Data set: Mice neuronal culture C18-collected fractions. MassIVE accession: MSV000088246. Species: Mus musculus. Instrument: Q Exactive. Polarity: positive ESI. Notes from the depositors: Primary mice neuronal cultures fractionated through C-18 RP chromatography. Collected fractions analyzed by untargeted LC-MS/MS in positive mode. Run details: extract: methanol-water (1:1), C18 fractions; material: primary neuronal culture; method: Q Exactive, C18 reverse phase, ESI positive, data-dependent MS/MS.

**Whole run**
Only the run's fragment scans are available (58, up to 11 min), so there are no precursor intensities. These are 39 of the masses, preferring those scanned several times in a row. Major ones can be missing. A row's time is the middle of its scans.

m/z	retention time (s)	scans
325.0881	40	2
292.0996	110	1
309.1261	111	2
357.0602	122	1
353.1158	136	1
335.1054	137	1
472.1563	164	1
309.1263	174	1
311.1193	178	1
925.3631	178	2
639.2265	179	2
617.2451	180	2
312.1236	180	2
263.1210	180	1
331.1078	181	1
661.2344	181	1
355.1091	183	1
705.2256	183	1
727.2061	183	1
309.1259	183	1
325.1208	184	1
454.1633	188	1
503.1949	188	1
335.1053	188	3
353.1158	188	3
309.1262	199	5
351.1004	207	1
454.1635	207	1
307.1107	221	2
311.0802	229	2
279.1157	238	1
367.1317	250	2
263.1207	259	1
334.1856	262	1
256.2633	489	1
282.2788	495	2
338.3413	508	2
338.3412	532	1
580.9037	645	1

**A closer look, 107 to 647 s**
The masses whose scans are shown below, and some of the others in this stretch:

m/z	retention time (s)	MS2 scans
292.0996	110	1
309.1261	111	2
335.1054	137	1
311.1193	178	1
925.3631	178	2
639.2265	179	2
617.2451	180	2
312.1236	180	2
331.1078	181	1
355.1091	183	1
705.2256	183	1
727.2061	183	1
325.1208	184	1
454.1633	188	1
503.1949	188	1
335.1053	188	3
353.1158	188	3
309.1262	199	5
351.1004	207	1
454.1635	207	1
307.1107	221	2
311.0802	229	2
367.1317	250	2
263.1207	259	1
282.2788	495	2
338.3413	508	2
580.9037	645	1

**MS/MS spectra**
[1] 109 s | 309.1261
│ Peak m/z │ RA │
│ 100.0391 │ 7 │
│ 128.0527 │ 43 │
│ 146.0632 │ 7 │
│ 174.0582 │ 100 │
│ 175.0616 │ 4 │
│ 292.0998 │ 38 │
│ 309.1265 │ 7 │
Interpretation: Tentatively benzylpenilloic acid, CC1(C)SC(CNC(=O)Cc2ccccc2)NC1C(=O)O or a related isomer (C15H20N2O3S, [M+H]+).
Possible structures for C15H20N2O3S [M+H]+ (probability):
  benzylpenilloic acid, CC1(C)SC(CNC(=O)Cc2ccccc2)NC1C(=O)O: 45%
  something else: 55%
Peak assignments:
  309.1265 C15H21N2O3S+ (precursor)
  292.0998 C15H18NO3S+ (loss of NH3)
  174.0582 C7H12NO2S+
  146.0632 C6H12NOS+
  128.0527 C6H10NS+
  100.0391 C4H6NO2+

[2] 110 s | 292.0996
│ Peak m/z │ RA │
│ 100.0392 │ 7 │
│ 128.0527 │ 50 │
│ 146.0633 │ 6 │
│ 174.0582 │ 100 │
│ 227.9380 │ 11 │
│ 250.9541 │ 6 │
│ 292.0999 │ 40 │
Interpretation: Appears at about the same time as scan 1, and the two masses fit one molecule, C15H20N2O3S, as [M+H]+ there and [M+H-NH3]+ here. The ion is then C15H18NO3S+.
Peak assignments:
  292.0999 C15H18NO3S+ (precursor)
  174.0582 C7H12NO2S+
  146.0633 C6H12NOS+
  128.0527 C6H10NS+
  100.0392 C4H6NO2+

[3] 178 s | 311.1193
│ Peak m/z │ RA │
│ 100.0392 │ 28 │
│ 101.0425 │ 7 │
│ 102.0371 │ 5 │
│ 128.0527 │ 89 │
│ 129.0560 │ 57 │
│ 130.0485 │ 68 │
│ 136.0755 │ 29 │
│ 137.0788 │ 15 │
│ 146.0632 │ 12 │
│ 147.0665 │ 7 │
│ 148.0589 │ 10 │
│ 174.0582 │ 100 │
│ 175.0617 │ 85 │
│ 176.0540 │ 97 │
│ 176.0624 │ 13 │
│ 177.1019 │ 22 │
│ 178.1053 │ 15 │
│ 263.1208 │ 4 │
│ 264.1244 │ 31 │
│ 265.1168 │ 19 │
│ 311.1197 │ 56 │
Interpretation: Low-mass fragments fit 136.0755 C8H10NO+, 100.0392 C4H6NO2+. No formula scored well. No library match.

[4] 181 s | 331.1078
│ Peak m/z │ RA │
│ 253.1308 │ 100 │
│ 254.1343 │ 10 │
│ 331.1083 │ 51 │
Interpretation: [M+Na]+ of C15H20N2O3S, probably benzylpenilloic acid, CC1(C)SC(CNC(=O)Cc2ccccc2)NC1C(=O)O. Another ion of the same compound would help confirm this.
Peak assignments:
  331.1083 C15H20N2NaO3S+ (precursor)
  253.1308 C14H18N2NaO+ (loss of CH2O2S)

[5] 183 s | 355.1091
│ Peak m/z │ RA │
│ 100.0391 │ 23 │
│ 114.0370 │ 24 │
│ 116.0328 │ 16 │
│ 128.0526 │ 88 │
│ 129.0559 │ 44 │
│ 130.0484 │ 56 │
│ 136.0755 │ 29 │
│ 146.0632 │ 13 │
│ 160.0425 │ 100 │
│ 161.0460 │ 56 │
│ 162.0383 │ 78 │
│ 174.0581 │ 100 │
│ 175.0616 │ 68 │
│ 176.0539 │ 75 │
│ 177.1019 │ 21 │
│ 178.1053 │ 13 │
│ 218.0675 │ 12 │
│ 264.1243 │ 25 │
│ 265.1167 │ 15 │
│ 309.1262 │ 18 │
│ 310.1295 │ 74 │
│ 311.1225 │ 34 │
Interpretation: Low-mass fragments fit 136.0755 C8H10NO+, 100.0391 C4H6NO2+. No formula scored well. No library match.

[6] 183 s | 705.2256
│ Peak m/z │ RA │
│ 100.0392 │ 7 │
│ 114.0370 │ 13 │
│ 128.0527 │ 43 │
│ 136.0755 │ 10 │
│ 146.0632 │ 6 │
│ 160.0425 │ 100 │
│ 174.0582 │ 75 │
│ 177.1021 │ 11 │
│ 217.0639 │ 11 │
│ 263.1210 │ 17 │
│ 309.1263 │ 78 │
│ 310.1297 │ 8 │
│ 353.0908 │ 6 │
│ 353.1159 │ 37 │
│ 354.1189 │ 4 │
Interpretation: Ion formula probably C32H41N4O10S2+.
Peak assignments:
  263.1210 C14H19N2OS+
  177.1021 C10H13N2O+
  174.0582 C7H12NO2S+
  160.0425 C6H10NO2S+
  146.0632 C6H12NOS+
  136.0755 C8H10NO+
  128.0527 C6H10NS+
  114.0370 C5H8NS+
  100.0392 C4H6NO2+

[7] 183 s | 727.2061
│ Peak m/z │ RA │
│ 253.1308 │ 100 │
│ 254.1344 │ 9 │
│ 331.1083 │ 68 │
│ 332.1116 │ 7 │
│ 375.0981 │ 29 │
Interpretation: Ion formula probably C32H40N4NaO10S2+. Another ion of the same compound would help confirm this.
Peak assignments:
  253.1308 C14H18N2NaO+

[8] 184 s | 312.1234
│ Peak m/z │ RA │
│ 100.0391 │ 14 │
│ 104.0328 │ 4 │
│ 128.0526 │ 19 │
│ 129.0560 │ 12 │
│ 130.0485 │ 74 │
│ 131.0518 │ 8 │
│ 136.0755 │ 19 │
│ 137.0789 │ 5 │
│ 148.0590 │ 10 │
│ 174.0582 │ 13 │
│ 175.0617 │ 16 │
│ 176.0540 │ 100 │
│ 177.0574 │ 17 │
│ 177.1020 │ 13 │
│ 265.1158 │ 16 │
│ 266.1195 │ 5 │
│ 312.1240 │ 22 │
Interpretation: Low-mass fragments fit 136.0755 C8H10NO+, 100.0391 C4H6NO2+. No formula scored well. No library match.

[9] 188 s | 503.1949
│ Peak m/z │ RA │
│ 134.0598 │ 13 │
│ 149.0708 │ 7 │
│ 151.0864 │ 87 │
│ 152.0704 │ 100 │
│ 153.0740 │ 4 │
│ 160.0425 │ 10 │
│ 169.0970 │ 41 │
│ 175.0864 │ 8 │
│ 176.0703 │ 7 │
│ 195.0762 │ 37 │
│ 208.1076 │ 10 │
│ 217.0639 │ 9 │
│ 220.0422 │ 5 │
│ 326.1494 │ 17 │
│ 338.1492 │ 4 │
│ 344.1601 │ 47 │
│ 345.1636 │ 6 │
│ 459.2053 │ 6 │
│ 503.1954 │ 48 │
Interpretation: Low-mass fragments fit 169.0970 C8H13N2O2+, 152.0704 C8H10NO2+, 151.0864 C8H11N2O+. Ranked ion formulas (unconfirmed): C24H31N4O6S+ 0.15. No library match.

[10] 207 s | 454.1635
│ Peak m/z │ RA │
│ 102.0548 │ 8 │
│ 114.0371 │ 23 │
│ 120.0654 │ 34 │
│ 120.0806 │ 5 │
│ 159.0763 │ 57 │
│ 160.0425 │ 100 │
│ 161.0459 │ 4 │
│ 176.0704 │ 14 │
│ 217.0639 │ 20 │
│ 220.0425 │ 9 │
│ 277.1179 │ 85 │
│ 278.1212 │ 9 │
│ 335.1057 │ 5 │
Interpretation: Ranked ion formulas (unconfirmed): C20H28N3O7S+ 0.70. If right, neutral C20H27N3O7S, [M+H]+. Under C20H28N3O7S+: assigned ions: 335.1057 C16H19N2O4S+, 277.1179 C14H17N2O4+, 220.0425 C11H10NO2S+, 176.0704 C10H10NO2+, 160.0425 C6H10NO2S+, 159.0763 C6H11N2O3+, 120.0806 C8H10N+, 120.0654 C4H10NO3+, 114.0371 C5H8NS+, 102.0548 C4H8NO2+. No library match.

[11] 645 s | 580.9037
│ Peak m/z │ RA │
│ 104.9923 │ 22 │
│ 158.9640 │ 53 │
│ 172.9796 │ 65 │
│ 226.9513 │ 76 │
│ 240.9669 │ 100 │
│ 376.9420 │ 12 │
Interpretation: Reads as inorganic or metal-containing ion.

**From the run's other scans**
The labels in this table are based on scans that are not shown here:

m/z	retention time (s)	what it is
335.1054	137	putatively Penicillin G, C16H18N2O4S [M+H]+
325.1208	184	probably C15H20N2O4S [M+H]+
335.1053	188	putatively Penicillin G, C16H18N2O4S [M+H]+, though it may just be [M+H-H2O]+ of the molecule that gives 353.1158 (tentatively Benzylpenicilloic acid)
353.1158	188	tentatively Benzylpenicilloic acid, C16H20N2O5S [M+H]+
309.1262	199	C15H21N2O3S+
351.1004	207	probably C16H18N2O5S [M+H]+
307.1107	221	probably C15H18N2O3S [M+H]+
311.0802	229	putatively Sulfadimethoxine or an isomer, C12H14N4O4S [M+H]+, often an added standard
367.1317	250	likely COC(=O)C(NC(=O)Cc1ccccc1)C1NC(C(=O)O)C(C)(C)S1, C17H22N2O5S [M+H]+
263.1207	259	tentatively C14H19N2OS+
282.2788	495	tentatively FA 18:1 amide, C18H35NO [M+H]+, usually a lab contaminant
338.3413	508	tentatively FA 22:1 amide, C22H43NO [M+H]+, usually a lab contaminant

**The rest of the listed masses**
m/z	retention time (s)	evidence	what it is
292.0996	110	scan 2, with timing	probably [M+H-NH3]+ of the molecule that gives 309.1261 (tentatively benzylpenilloic acid or an isomer)
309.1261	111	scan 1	tentatively benzylpenilloic acid or an isomer, C15H20N2O3S [M+H]+
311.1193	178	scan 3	unassigned
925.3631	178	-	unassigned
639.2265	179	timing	probably [2M+Na]+ of the molecule that gives 331.1078 (likely benzylpenilloic acid)
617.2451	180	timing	probably [2M+H]+ of the molecule that gives 331.1078 (likely benzylpenilloic acid)
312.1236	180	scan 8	unassigned
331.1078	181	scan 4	likely benzylpenilloic acid, C15H20N2O3S [M+Na]+
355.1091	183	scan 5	unassigned
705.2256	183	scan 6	tentatively C32H41N4O10S2+
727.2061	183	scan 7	tentatively C32H40N4NaO10S2+
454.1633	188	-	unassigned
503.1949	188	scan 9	unassigned
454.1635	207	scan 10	unassigned
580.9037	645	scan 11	probably an inorganic or metal-containing ion

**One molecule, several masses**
- At 111 s, 2 masses probably come from one molecule, tentatively benzylpenilloic acid or an isomer (C15H20N2O3S): 309.1261 [M+H]+ and 292.0996 [M+H-NH3]+.
- At 181 s, 3 masses probably come from one molecule, likely benzylpenilloic acid (C15H20N2O3S): 331.1078 [M+Na]+, 617.2451 [2M+H]+ and 639.2265 [2M+Na]+.